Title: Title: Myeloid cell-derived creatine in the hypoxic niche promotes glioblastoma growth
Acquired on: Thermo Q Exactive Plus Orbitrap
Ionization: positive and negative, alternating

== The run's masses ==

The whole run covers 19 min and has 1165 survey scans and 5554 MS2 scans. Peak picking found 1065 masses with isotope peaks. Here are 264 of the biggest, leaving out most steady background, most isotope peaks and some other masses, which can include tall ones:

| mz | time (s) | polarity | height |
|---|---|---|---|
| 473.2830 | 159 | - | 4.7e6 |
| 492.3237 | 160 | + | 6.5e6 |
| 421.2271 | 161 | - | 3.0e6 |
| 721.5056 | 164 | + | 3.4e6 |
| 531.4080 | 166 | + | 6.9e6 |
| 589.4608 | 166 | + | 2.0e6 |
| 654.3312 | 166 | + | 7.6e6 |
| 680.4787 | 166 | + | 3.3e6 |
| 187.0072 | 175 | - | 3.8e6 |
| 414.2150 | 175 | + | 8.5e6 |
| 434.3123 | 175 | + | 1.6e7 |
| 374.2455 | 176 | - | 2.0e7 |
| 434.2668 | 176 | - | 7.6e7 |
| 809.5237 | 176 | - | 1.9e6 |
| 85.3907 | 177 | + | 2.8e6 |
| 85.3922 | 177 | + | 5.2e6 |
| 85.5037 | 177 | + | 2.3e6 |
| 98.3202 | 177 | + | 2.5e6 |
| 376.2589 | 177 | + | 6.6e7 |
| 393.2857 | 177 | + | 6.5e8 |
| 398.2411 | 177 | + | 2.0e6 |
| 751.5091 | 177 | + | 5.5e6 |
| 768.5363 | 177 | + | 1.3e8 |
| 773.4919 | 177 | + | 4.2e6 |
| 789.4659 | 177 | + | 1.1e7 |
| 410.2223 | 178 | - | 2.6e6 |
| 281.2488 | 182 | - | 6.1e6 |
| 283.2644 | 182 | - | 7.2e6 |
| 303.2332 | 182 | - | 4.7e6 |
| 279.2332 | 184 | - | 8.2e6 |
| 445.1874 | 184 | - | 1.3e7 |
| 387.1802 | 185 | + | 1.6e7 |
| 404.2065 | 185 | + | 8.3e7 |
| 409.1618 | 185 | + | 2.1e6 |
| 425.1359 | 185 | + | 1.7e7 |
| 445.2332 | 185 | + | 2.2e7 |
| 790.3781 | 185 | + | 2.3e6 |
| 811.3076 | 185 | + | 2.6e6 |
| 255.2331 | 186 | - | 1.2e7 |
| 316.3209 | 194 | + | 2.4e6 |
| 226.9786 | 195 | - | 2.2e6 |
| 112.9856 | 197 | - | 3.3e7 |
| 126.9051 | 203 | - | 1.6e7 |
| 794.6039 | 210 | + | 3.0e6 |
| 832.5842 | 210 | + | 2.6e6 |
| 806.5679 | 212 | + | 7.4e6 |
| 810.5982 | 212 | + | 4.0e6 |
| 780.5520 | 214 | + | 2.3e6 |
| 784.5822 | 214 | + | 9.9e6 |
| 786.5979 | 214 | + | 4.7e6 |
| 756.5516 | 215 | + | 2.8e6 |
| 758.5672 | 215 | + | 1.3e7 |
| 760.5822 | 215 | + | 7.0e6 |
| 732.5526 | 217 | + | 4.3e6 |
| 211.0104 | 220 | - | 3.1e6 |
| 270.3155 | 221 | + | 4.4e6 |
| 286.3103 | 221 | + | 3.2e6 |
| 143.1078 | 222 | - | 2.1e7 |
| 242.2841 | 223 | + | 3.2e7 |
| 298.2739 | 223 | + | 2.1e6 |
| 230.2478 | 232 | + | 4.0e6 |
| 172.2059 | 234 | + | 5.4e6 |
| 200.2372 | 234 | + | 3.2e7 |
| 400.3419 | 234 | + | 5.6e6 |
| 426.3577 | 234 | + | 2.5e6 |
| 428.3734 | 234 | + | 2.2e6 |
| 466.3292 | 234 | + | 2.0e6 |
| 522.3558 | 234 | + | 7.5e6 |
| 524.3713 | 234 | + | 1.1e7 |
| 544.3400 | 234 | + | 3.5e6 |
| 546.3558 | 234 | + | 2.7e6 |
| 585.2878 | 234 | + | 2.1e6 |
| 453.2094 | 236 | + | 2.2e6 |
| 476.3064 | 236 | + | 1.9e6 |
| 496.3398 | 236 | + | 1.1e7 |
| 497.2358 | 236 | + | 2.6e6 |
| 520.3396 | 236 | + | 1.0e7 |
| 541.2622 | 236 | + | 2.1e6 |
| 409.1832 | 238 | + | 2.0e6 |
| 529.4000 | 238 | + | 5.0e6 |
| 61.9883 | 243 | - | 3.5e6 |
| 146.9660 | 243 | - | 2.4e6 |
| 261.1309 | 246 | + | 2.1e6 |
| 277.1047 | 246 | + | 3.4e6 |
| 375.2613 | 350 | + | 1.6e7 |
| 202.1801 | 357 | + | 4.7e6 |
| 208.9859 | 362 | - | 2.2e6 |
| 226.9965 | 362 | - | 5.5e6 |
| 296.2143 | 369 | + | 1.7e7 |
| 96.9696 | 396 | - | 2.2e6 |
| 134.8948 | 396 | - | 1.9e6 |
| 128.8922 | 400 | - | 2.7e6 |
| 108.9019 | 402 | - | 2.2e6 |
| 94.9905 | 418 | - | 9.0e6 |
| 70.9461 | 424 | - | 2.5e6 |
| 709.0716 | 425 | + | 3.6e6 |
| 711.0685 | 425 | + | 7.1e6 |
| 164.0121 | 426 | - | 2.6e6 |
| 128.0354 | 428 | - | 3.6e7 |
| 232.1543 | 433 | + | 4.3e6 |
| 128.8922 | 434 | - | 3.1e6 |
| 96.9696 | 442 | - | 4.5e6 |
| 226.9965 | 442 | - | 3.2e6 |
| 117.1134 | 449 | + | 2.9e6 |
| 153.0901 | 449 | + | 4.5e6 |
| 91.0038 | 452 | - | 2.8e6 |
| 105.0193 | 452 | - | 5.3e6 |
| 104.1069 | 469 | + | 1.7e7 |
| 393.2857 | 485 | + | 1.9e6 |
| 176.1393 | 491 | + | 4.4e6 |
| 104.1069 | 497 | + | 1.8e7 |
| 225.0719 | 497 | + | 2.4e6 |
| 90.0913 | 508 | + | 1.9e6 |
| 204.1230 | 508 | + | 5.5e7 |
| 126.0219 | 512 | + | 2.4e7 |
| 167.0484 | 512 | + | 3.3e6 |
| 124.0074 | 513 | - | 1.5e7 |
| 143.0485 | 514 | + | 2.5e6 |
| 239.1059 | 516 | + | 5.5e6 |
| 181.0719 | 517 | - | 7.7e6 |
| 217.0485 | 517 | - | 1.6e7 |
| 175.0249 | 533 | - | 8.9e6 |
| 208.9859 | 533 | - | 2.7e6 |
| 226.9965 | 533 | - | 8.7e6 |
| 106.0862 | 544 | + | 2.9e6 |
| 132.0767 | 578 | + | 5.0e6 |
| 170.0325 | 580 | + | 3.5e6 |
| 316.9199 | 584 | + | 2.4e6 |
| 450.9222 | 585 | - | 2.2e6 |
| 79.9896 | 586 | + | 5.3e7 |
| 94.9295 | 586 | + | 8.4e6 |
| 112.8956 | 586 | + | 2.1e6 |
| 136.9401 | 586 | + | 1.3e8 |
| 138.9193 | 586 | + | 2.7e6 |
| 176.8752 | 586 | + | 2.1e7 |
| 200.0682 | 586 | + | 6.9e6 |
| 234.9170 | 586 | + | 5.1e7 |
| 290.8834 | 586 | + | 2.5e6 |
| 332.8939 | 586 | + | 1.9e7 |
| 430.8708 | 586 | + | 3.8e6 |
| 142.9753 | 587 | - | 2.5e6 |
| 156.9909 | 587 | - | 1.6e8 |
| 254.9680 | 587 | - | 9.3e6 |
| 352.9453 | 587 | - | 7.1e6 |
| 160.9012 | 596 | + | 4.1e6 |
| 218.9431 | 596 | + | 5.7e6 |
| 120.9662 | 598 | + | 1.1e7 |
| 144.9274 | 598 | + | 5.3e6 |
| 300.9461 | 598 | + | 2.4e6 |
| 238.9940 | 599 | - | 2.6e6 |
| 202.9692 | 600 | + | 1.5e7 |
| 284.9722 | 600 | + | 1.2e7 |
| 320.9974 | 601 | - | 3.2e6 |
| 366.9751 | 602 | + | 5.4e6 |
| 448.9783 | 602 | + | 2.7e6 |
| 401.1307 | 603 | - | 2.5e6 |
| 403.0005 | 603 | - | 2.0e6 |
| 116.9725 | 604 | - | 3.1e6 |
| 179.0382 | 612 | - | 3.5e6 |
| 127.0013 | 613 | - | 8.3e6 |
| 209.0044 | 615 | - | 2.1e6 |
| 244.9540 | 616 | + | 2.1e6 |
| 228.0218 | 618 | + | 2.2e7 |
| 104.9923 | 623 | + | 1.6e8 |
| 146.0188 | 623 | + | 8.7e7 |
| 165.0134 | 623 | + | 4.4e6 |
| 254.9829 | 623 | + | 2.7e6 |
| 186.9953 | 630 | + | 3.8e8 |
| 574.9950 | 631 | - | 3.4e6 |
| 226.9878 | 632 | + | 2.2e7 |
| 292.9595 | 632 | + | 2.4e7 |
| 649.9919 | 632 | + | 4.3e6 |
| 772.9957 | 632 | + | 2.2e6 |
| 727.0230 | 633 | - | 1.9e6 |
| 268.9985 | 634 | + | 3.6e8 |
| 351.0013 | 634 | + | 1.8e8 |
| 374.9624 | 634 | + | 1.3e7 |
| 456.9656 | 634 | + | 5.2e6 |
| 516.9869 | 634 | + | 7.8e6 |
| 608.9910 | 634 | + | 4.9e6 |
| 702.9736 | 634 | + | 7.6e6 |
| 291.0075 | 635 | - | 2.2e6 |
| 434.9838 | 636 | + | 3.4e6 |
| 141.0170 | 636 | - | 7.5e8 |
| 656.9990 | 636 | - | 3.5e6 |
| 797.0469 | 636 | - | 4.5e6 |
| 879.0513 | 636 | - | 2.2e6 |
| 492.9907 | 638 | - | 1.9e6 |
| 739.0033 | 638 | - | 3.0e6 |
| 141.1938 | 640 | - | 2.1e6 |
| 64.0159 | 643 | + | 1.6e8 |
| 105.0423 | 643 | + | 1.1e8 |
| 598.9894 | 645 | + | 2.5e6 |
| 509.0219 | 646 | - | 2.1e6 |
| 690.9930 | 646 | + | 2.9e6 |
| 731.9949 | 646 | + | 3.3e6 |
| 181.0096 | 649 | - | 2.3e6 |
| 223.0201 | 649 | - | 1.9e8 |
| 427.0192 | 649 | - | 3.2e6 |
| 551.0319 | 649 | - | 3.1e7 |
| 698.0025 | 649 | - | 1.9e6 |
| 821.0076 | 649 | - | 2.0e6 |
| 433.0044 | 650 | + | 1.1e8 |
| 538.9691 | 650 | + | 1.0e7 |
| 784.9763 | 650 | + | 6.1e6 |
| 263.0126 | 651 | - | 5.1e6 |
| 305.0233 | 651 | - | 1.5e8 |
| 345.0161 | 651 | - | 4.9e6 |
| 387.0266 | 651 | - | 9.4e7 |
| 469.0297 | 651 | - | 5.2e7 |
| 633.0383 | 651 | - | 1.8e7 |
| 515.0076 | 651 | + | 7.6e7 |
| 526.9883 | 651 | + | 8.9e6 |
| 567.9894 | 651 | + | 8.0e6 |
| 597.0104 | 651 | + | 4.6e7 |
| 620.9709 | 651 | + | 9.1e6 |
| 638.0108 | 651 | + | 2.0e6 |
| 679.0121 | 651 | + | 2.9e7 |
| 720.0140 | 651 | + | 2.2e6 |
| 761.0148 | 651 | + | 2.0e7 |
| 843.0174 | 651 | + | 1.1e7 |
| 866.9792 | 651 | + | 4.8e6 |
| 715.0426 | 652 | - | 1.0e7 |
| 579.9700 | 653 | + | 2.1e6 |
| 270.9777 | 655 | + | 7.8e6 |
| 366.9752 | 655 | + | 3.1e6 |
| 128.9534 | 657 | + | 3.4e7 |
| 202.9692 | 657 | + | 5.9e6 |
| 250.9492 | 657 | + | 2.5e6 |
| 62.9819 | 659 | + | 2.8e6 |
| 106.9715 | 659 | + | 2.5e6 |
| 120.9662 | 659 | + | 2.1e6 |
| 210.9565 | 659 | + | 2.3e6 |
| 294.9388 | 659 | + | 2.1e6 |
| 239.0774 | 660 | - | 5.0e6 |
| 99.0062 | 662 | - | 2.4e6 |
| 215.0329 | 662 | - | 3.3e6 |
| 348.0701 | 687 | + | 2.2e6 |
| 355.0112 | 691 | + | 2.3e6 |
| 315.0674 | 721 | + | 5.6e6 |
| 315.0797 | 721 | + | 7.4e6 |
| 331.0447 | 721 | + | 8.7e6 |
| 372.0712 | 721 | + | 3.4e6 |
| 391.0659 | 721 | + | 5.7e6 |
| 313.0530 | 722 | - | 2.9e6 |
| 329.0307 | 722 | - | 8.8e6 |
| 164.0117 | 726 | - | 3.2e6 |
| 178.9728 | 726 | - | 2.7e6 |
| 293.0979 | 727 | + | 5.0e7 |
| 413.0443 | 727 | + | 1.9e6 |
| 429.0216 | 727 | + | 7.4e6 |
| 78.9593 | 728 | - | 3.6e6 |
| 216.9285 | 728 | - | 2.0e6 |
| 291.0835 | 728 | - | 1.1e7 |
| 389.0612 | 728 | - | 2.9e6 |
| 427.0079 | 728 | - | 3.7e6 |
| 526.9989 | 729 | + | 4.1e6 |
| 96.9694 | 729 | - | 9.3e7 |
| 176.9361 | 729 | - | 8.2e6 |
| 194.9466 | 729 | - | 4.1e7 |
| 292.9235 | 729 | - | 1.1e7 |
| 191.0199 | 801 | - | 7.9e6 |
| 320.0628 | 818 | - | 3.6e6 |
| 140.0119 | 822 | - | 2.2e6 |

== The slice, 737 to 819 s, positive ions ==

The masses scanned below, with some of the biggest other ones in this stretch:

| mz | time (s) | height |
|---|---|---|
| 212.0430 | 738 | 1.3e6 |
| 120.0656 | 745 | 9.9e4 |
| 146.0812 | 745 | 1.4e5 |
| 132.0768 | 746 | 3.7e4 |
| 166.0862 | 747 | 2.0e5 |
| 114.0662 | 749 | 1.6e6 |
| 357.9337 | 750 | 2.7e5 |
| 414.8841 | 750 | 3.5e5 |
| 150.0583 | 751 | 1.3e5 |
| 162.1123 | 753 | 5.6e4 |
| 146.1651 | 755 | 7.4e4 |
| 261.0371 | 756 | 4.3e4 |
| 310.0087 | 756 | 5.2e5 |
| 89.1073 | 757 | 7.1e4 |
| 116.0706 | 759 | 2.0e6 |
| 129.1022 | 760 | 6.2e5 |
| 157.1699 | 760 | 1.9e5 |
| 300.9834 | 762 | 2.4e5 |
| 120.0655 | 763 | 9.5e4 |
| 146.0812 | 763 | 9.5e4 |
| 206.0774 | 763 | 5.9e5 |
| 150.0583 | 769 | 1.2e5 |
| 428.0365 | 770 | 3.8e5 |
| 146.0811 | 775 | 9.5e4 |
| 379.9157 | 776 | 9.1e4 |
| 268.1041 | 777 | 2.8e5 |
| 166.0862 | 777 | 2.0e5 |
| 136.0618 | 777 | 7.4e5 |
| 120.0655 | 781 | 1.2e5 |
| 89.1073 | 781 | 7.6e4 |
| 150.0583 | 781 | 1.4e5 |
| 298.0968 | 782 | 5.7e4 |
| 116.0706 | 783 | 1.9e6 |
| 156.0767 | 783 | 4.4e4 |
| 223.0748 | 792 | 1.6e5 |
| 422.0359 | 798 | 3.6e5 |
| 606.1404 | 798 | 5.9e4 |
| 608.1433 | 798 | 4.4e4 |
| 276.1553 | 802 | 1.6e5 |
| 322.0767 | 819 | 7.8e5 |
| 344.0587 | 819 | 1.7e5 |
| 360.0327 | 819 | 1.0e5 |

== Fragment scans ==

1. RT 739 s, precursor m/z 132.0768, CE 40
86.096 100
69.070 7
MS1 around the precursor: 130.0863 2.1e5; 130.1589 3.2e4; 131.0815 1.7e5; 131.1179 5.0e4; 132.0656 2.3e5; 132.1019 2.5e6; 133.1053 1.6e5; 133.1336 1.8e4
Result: Composition C4H10N3O2+; not identified further. Some main peaks are unassigned, so the spectrum may be mixed. The spectrum may be mixed.

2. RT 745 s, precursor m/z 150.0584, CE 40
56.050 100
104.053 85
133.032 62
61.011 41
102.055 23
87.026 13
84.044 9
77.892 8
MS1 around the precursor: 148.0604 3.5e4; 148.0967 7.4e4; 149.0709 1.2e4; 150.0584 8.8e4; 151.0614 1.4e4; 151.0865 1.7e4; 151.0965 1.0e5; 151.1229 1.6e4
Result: Neutral formula C5H11NO2S ([M+H]+); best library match Methionine, SMILES CSCCC(N)C(=O)O. No standard was run, so an isomer is possible. Class: Organic acids and derivatives / Carboxylic acids and derivatives.
Peak assignments: 56.050: C3H6N+ loss of C2H6O2S | 61.011: C2H5S+ loss of C3H7NO2 | 84.044: C4H6NO+ | 87.026: C4H7S+ loss of CH5NO2 | 102.055: C4H8NO2+ loss of CH4S | 104.053: C4H10NS+ loss of CH2O2 | 133.032: C5H9O2S+ loss of NH3

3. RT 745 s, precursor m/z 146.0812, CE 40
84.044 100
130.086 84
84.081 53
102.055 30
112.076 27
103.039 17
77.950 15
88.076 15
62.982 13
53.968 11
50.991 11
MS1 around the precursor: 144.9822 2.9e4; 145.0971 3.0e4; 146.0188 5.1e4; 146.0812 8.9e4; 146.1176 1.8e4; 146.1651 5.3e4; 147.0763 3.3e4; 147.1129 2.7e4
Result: Composition C6H12NO3+; not identified further. Confidence 0.94.
Peak assignments: 84.044: C4H6NO+ loss of C2H6O2 | 84.081: C5H10N+ loss of CH2O3 | 88.076: C4H10NO+ loss of C2H2O2 | 102.055: C4H8NO2+ loss of C2H4O | 103.039: C4H7O3+ loss of C2H5N

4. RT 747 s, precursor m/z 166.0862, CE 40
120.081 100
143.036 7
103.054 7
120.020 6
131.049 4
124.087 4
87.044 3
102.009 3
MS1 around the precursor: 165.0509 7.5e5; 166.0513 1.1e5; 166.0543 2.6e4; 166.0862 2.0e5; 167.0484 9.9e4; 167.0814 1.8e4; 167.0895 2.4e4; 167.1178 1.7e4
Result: Best structure, with high confidence: Phenylalanine, NC(Cc1ccccc1)C(=O)O (C9H11NO2, [M+H]+). Confidence 0.92. Likely class: Carboxylic acids and derivatives.
Structure candidates for C9H11NO2 [M+H]+, most likely first: Phenylalanine, NC(Cc1ccccc1)C(=O)O 0.92 | none of these 0.08
Peak assignments: 103.054: C8H7+ loss of CH5NO2 | 120.081: C8H10N+ phenylalanine immonium | 131.049: C9H7O+ loss of H2O + NH3

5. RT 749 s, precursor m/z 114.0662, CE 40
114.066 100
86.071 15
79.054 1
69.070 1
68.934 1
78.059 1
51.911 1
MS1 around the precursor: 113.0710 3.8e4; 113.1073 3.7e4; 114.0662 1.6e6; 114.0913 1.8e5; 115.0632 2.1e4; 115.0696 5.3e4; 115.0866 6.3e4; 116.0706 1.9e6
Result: Composition C4H8N3O+; not identified further. May be an in-source fragment. Confidence 1.00.
Peak assignments: 86.071: C3H8N3+ loss of CO | 114.066: precursor

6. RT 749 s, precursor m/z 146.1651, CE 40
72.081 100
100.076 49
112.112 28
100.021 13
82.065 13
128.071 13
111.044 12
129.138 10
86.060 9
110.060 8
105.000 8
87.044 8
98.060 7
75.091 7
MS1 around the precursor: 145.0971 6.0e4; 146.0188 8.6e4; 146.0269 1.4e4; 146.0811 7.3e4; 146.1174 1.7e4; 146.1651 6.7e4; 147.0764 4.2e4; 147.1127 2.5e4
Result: [M+H]+ of C7H19N3; probably spermidine, NCCCCNCCCN or a near isomer. The spectrum may be mixed.

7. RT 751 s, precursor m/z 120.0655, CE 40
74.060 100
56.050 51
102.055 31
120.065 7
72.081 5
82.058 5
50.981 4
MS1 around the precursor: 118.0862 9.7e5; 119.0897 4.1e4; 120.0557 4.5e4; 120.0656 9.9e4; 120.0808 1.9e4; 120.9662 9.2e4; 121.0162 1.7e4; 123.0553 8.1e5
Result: C4H10NO3+; most likely C4H9NO3 as [M+H]+. No structure assigned. Confidence 1.00. Likely class: Carboxylic acids and derivatives.
Structure candidates for C4H9NO3 [M+H]+, most likely first: threonine, CC(O)C(N)C(=O)O 0.16 | none of these 0.84
Peak assignments: 56.050: C3H6N+ loss of CH2O2 + H2O | 74.060: C3H8NO+ loss of CH2O2 | 102.055: C4H8NO2+ loss of H2O | 120.065: precursor

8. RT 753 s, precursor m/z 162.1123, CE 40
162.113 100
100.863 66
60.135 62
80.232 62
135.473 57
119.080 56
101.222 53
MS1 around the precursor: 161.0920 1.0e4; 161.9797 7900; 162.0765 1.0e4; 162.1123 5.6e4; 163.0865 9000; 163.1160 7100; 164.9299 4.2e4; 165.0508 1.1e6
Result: Composition C7H16NO3+; not identified further. A better scan would help confirm this. Some main peaks are unassigned, so the spectrum may be mixed.

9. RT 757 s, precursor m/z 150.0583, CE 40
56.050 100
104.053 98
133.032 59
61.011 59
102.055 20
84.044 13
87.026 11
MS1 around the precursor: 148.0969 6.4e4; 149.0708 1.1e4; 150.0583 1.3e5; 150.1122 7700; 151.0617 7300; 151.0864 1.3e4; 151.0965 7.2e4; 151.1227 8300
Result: [M+H]+ of Methionine (C5H11NO2S); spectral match. CSCCC(N)C(=O)O. Compound class: Organic acids and derivatives > Carboxylic acids and derivatives.
Peak assignments: 56.050: C3H6N+ loss of C2H6O2S | 61.011: C2H5S+ loss of C3H7NO2 | 84.044: C4H6NO+ | 87.026: C4H7S+ loss of CH5NO2 | 102.055: C4H8NO2+ loss of CH4S | 104.053: C4H10NS+ loss of CH2O2 | 133.032: C5H9O2S+ loss of NH3

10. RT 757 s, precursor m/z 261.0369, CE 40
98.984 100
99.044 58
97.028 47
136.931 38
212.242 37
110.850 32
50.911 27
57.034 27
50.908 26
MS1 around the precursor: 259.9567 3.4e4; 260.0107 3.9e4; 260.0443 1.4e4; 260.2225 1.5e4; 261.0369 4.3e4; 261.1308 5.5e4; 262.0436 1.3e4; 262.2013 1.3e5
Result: C6H14O9P+; most likely C6H13O9P as [M+H]+. No structure assigned. Confidence 0.87. The spectrum may be mixed.
Structure candidates for C6H13O9P [M+H]+, most likely first: Glucose 6-phosphate, O=P(O)(O)OCC1OC(O)C(O)C(O)C1O 0.47 | none of these 0.53
Peak assignments: 57.034: C3H5O+ | 97.028: C5H5O2+ | 98.984: H4O4P+ loss of C6H10O5 | 99.044: C5H7O2+

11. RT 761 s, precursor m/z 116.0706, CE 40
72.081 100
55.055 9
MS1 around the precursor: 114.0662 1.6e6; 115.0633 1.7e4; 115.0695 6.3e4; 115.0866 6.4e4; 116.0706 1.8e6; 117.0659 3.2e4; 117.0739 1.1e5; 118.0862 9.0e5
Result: Composition C5H10NO2+; not identified further. Confidence 1.00.
Peak assignments: 55.055: C4H7+ loss of CH3NO2 | 72.081: C4H10N+ loss of CO2

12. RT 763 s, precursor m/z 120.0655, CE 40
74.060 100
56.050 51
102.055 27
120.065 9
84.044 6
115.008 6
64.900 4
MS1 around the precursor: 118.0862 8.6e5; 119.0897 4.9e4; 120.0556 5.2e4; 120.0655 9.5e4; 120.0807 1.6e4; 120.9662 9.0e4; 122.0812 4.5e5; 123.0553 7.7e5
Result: C4H10NO3+; most likely C4H9NO3 as [M+H]+. No structure assigned. Confidence 1.00. Likely class: Carboxylic acids and derivatives.
Structure candidates for C4H9NO3 [M+H]+, most likely first: threonine, CC(O)C(N)C(=O)O 0.16 | none of these 0.84
Peak assignments: 56.050: C3H6N+ loss of CH2O2 + H2O | 74.060: C3H8NO+ loss of CH2O2 | 84.044: C4H6NO+ loss of 2 H2O | 102.055: C4H8NO2+ loss of H2O | 120.065: precursor

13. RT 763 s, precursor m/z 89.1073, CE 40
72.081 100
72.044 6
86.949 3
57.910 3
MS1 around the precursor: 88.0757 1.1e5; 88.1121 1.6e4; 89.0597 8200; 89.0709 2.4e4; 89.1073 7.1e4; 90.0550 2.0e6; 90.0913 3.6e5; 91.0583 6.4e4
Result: C4H13N2+; most likely C4H12N2 as [M+H]+. No structure assigned. Confidence 0.94. Likely class: Organonitrogen compounds.
Structure candidates for C4H12N2 [M+H]+, most likely first: Putrescine, NCCCCN 0.34 | none of these 0.66
Peak assignments: 72.081: C4H10N+ loss of NH3

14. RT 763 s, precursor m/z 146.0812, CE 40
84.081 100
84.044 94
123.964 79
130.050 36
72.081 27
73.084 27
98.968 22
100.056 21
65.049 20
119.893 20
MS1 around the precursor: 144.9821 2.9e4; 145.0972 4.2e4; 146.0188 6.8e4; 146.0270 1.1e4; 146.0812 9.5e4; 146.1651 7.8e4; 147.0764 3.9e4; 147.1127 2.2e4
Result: Composition C6H12NO3+; not identified further. A better scan would help confirm this. Confidence 0.97. The spectrum may be mixed.
Peak assignments: 72.081: C4H10N+ loss of C2H2O3 | 84.044: C4H6NO+ loss of C2H6O2 | 84.081: C5H10N+ loss of CH2O3 | 130.050: C5H8NO3+ loss of CH4

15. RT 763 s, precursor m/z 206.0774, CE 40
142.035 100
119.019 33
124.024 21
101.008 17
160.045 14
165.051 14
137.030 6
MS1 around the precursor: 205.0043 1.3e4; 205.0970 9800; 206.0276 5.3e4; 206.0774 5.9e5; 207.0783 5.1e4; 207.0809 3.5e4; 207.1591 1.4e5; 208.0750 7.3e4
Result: Likely magnesium adduct ion: MgC8H12N3O2+. Confidence 0.76.

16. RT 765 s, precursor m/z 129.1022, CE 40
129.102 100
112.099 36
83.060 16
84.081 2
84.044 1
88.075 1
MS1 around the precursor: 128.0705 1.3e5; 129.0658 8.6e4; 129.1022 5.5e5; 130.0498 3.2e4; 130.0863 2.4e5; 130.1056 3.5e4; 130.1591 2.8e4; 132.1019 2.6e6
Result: Composition C6H13N2O+; not identified further. Confidence 1.00.
Structure candidates for C6H12N2O [M+H]+, most likely first: CCC1=NCCCN1O 0.07 | 1-ethyl-3-hydroxy-2-methyl-2H-imidazole, CCN1C=CN(O)C1C 0.06 | 1-oxido-4-aza-1-azoniabicyclo[2.2.2]octane, [O-][N+]12CCN(CC1)CC2 0.05 | CCN1CCCC1=NO (in silico) 0.05 | none of these 0.77
Peak assignments: 83.060: C4H7N2+ loss of C2H6O | 84.081: C5H10N+ loss of CH3NO | 129.102: precursor

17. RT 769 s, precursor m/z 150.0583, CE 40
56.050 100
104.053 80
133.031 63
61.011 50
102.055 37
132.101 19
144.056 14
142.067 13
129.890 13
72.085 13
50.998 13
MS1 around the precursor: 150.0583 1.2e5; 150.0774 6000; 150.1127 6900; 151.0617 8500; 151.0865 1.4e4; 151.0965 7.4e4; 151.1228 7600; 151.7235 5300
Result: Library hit: Methionine; C5H11NO2S; [M+H]+; O=C(O)C(N)CCSC. Class: Organic acids and derivatives / Carboxylic acids and derivatives.
Peak assignments: 56.050: C3H6N+ loss of C2H6O2S | 61.011: C2H5S+ loss of C3H7NO2 | 102.055: C4H8NO2+ loss of CH4S | 104.053: C4H10NS+ loss of CH2O2 | 133.031: C5H9O2S+ loss of NH3

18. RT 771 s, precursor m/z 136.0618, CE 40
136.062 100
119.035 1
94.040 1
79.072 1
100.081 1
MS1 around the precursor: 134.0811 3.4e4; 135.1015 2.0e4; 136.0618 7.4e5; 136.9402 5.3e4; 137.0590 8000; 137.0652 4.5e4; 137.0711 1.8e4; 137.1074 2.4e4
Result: Composition C5H6N5+; not identified further. Confidence 1.00. Likely class: Imidazopyrimidines.
Peak assignments: 94.040: C4H4N3+ loss of CH2N2 | 119.035: C5H3N4+ loss of NH3 | 136.062: precursor

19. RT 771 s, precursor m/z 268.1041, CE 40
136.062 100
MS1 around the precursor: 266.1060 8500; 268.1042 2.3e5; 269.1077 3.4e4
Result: Composition C10H14N5O4+; not identified further. Confidence 0.99.
Structure candidates for C10H13N5O4 [M+H]+, most likely first: 2-(hydroxymethyl)-5-(2-imino-1H-purin-9-yl)oxolane-3,4-diol, N=c1nc2c(c[nH]1)ncn2C1OC(CO)C(O)C1O 0.12 | Adenosine, Nc1ncnc2c1ncn2C1OC(CO)C(O)C1O 0.09 | 2-(6-aminopurin-9-yl)oxane-3,4,5-triol, Nc1ncnc2c1ncn2C1OCC(O)C(O)C1O 0.05 | 2-(6-aminopurin-9-yl)-5-methoxyoxolane-3,4-diol, COC1OC(n2cnc3c(N)ncnc32)C(O)C1O 0.03 | none of these 0.71
Peak assignments: 136.062: C5H6N5+ loss of C5H8O4

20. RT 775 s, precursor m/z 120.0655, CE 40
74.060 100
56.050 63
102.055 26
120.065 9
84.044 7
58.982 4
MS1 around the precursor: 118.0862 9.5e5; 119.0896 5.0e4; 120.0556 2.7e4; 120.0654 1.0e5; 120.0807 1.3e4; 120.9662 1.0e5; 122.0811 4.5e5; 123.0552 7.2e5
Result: C4H10NO3+; most likely C4H9NO3 as [M+H]+. No structure assigned. Confidence 1.00. Likely class: Carboxylic acids and derivatives.
Structure candidates for C4H9NO3 [M+H]+, most likely first: threonine, CC(O)C(N)C(=O)O 0.16 | none of these 0.84
Peak assignments: 56.050: C3H6N+ loss of CH2O2 + H2O | 74.060: C3H8NO+ loss of CH2O2 | 84.044: C4H6NO+ loss of 2 H2O | 102.055: C4H8NO2+ loss of H2O | 120.065: precursor

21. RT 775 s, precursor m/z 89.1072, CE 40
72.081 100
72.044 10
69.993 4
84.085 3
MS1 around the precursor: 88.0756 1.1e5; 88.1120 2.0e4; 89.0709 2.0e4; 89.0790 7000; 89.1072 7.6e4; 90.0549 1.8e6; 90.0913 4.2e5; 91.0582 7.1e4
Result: C4H13N2+; most likely C4H12N2 as [M+H]+. No structure assigned. Confidence 0.83. Likely class: Organonitrogen compounds.
Structure candidates for C4H12N2 [M+H]+, most likely first: Putrescine, NCCCCN 0.11 | 1,1-Dimethylethylenediamine, CN(C)CCN 0.03 | none of these 0.86
Peak assignments: 72.081: C4H10N+ loss of NH3

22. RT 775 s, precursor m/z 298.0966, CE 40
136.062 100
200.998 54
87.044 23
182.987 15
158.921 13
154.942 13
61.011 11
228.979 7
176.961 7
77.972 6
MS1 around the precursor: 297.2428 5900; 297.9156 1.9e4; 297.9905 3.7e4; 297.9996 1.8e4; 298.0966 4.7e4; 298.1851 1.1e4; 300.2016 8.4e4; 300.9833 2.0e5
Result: [M+H]+ of C11H15N5O3S; a weak lead is 5'-methylthioadenosine, CSCC1OC(n2cnc3c(N)ncnc32)C(O)C1O or something close to it. The call may need more than this one scan. Confidence 0.52. The spectrum may be mixed.
Structure candidates for C11H15N5O3S [M+H]+, most likely first: 5'-methylthioadenosine, CSCC1OC(n2cnc3c(N)ncnc32)C(O)C1O 0.32 | none of these 0.68
Peak assignments: 61.011: C2H5S+ | 87.044: C4H7O2+ | 136.062: C5H6N5+ loss of C6H10O3S

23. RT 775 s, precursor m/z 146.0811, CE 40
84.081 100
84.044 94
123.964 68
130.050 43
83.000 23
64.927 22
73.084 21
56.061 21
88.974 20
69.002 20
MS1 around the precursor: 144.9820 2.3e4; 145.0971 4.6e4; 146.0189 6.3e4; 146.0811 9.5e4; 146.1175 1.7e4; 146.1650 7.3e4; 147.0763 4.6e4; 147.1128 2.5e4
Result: Composition C6H12NO3+; not identified further. Confidence 0.99.
Peak assignments: 84.044: C4H6NO+ loss of C2H6O2 | 84.081: C5H10N+ loss of CH2O3 | 130.050: C5H8NO3+ loss of CH4

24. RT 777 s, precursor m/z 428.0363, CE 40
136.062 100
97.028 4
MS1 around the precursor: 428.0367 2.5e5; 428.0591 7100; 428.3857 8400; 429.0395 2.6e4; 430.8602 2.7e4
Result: [M+H]+ of C10H15N5O10P2; probably Adenosine 5'-diphosphate, Nc1ncnc2c1ncn2C1OC(COP(=O)(O)OP(=O)(O)O)C(O)C1O or a near isomer. Confidence 0.81. Likely class: Purine nucleotides.
Structure candidates for C10H15N5O10P2 [M+H]+, most likely first: Adenosine 5'-diphosphate, Nc1ncnc2c1ncn2C1OC(COP(=O)(O)OP(=O)(O)O)C(O)C1O 0.46 | Adenosine 3',5'-diphosphate, Nc1ncnc2c1ncn2C1OC(COP(=O)(O)O)C(OP(=O)(O)O)C1O 0.06 | none of these 0.48
Peak assignments: 97.028: C5H5O2+ | 136.062: C5H6N5+

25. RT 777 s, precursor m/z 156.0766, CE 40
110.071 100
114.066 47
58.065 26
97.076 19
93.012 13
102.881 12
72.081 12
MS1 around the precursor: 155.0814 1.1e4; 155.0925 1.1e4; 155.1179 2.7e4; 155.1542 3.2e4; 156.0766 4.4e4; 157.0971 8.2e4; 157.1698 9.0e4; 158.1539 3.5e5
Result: [M+H]+ of C6H9N3O2; best candidate, uncertain: histidine, NC(Cc1c[nH]cn1)C(=O)O. A better scan would help confirm this. Confidence 0.54.
Structure candidates for C6H9N3O2 [M+H]+, most likely first: histidine, NC(Cc1c[nH]cn1)C(=O)O 0.54 | none of these 0.46
Peak assignments: 58.065: C3H8N+ loss of C3H2N2O2 | 72.081: C4H10N+ loss of C2N2O2 | 97.076: C5H9N2+ loss of CHNO2 | 110.071: C5H8N3+ loss of CH2O2 | 114.066: C4H8N3O+ loss of C2H2O

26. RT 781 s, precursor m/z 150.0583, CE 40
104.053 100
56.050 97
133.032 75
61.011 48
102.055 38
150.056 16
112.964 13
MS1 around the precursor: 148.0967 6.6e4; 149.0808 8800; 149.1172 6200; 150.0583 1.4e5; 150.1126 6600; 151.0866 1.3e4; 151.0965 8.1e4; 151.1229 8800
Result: C5H11NO2S, seen as [M+H]+. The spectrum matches Methionine, CSCCC(N)C(=O)O (MSI level 2). (Organic acids and derivatives > Carboxylic acids and derivatives).
Peak assignments: 56.050: C3H6N+ loss of C2H6O2S | 61.011: C2H5S+ loss of C3H7NO2 | 102.055: C4H8NO2+ loss of CH4S | 104.053: C4H10NS+ loss of CH2O2 | 133.032: C5H9O2S+ loss of NH3 | 150.056: precursor

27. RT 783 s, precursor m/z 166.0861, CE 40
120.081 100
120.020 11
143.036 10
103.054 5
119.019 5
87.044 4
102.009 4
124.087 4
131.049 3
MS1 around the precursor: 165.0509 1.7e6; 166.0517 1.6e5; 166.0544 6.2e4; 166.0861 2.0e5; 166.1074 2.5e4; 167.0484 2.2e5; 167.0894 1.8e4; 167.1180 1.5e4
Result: Best structure, with high confidence: Phenylalanine, NC(Cc1ccccc1)C(=O)O (C9H11NO2, [M+H]+). Confidence 0.91. Likely class: Carboxylic acids and derivatives.
Structure candidates for C9H11NO2 [M+H]+, most likely first: Phenylalanine, NC(Cc1ccccc1)C(=O)O 0.91 | none of these 0.09
Peak assignments: 87.044: C4H7O2+ loss of C5H5N | 103.054: C8H7+ loss of CH5NO2 | 120.020: C7H4O2+• | 120.081: C8H10N+ phenylalanine immonium

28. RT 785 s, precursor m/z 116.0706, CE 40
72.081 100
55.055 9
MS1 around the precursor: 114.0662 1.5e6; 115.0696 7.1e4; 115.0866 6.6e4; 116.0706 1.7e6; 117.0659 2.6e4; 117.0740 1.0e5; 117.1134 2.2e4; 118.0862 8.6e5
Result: Composition C5H10NO2+; not identified further. Confidence 1.00.
Peak assignments: 55.055: C4H7+ loss of CH3NO2 | 72.081: C4H10N+ loss of CO2

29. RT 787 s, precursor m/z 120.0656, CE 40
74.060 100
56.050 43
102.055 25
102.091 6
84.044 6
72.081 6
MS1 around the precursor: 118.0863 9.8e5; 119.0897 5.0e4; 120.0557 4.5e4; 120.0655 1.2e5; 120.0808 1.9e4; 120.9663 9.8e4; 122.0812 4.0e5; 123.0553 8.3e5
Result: C4H10NO3+; most likely C4H9NO3 as [M+H]+. No structure assigned. Confidence 1.00. Likely class: Carboxylic acids and derivatives.
Structure candidates for C4H9NO3 [M+H]+, most likely first: threonine, CC(O)C(N)C(=O)O 0.16 | none of these 0.84
Peak assignments: 56.050: C3H6N+ loss of CH2O2 + H2O | 74.060: C3H8NO+ loss of CH2O2 | 84.044: C4H6NO+ loss of 2 H2O | 102.055: C4H8NO2+ loss of H2O

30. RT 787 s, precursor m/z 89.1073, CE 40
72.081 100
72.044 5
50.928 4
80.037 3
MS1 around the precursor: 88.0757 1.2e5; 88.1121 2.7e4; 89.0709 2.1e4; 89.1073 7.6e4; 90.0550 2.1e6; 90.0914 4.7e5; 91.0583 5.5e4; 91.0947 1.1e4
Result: Composition C4H13N2+; not identified further. Confidence 1.00. Likely class: Organonitrogen compounds.
Structure candidates for C4H12N2 [M+H]+, most likely first: Putrescine, NCCCCN 0.11 | 1,1-Dimethylethylenediamine, CN(C)CCN 0.04 | N'-methylpropane-1,3-diamine, CNCCCN 0.03 | none of these 0.82
Peak assignments: 72.081: C4H10N+ loss of NH3

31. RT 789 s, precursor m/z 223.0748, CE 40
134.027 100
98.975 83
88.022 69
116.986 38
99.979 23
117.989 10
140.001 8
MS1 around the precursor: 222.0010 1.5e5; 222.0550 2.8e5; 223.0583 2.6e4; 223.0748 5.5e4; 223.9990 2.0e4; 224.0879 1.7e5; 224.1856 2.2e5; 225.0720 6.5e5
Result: Best structure, with high confidence: Cystathionine, NC(CCSCC(N)C(=O)O)C(=O)O (C7H14N2O4S, [M+H]+). Confidence 0.97. Likely class: Carboxylic acids and derivatives.
Structure candidates for C7H14N2O4S [M+H]+, most likely first: Cystathionine, NC(CCSCC(N)C(=O)O)C(=O)O 0.97 | none of these 0.03
Peak assignments: 88.022: C3H6NS+ loss of C4H9NO4 | 98.975: H3O4S+ loss of C7H12N2 | 134.027: C4H8NO2S+ loss of C3H7NO2 | 140.001: C2H6NO4S+ loss of C5H9N

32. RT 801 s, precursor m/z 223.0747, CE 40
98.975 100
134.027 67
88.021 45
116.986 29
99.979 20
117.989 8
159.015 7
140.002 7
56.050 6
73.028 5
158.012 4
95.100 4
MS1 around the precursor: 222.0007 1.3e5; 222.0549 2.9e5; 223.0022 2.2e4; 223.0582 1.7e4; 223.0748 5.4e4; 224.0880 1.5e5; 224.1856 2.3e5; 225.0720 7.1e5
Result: Best structure, with high confidence: Cystathionine, NC(CCSCC(N)C(=O)O)C(=O)O (C7H14N2O4S, [M+H]+). Confidence 0.97. Likely class: Carboxylic acids and derivatives.
Structure candidates for C7H14N2O4S [M+H]+, most likely first: Cystathionine, NC(CCSCC(N)C(=O)O)C(=O)O 0.97 | none of these 0.03
Peak assignments: 56.050: C3H6N+ loss of C4H9NO4S | 73.028: C3H5O2+ loss of C4H10N2O2S | 88.021: C3H6NS+ loss of C4H9NO4 | 98.975: H3O4S+ loss of C7H12N2 | 134.027: C4H8NO2S+ loss of C3H7NO2 | 140.002: C2H6NO4S+ loss of C5H9N

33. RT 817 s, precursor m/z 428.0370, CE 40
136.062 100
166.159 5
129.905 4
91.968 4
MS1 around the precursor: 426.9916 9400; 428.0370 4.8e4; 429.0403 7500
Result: [M+H]+ of C10H15N5O10P2; probably Adenosine 3',5'-diphosphate, Nc1ncnc2c1ncn2C1OC(COP(=O)(O)O)C(OP(=O)(O)O)C1O or a near isomer. Confidence 0.84. Likely class: Purine nucleotides.
Peak assignments: 136.062: C5H6N5+

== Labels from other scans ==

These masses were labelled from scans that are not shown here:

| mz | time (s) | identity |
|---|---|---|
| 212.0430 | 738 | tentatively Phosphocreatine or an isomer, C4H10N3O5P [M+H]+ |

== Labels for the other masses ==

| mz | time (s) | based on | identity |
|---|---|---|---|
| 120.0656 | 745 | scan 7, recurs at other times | probably C4H9NO3 [M+H]+ (perhaps background, or a peak's tail) |
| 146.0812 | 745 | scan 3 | C6H12NO3+ |
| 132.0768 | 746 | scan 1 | probably C4H10N3O2+ (the spectrum may be mixed) |
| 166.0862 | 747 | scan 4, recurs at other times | Phenylalanine, C9H11NO2 [M+H]+ (perhaps background, or a peak's tail) |
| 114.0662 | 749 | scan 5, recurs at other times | C4H8N3O+ (perhaps background, or a peak's tail) |
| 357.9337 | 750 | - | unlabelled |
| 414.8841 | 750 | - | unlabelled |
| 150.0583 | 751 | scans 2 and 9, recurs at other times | putatively Methionine, C5H11NO2S [M+H]+ (perhaps background, or a peak's tail) |
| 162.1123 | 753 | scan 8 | probably C7H16NO3+ (the spectrum may be mixed) |
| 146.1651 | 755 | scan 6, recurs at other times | likely spermidine or an isomer, C7H19N3 [M+H]+ (the spectrum may be mixed) (perhaps background, or a peak's tail) |
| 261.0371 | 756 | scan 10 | probably C6H13O9P [M+H]+ (the spectrum may be mixed) |
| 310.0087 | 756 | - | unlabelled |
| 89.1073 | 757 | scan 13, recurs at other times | probably C4H12N2 [M+H]+ (perhaps background, or a peak's tail) |
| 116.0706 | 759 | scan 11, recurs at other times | C5H10NO2+ (perhaps background, or a peak's tail) |
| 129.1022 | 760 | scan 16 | C6H13N2O+ |
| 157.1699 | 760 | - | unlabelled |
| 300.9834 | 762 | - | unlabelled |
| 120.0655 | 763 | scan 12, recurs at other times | probably C4H9NO3 [M+H]+ (perhaps background, or a peak's tail) |
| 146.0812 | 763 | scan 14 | probably C6H12NO3+ (the spectrum may be mixed) |
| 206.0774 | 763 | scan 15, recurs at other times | probably a magnesium adduct ion (perhaps background, or a peak's tail) |
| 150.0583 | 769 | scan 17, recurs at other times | putatively Methionine, C5H11NO2S [M+H]+ (perhaps background, or a peak's tail) |
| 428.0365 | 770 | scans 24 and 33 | likely Adenosine 5'-diphosphate or an isomer, C10H15N5O10P2 [M+H]+ |
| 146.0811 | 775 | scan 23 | C6H12NO3+ |
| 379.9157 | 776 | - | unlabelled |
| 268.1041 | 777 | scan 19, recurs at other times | C10H14N5O4+ (perhaps background, or a peak's tail) |
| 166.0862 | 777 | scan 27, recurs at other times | Phenylalanine, C9H11NO2 [M+H]+ (perhaps background, or a peak's tail) |
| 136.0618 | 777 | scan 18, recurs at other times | C5H6N5+ (perhaps background, or a peak's tail) |
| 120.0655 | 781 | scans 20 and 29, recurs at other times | probably C4H9NO3 [M+H]+ (perhaps background, or a peak's tail) |
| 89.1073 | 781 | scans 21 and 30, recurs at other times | probably C4H12N2 [M+H]+ (perhaps background, or a peak's tail) |
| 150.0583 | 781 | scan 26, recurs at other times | putatively Methionine, C5H11NO2S [M+H]+ (perhaps background, or a peak's tail) |
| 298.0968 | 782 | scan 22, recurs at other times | tentatively 5'-methylthioadenosine or an isomer, C11H15N5O3S [M+H]+ (the spectrum may be mixed) (perhaps background, or a peak's tail) |
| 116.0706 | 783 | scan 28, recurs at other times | C5H10NO2+ (perhaps background, or a peak's tail) |
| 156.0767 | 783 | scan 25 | tentatively histidine, C6H9N3O2 [M+H]+ |
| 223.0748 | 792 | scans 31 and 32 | Cystathionine, C7H14N2O4S [M+H]+ |
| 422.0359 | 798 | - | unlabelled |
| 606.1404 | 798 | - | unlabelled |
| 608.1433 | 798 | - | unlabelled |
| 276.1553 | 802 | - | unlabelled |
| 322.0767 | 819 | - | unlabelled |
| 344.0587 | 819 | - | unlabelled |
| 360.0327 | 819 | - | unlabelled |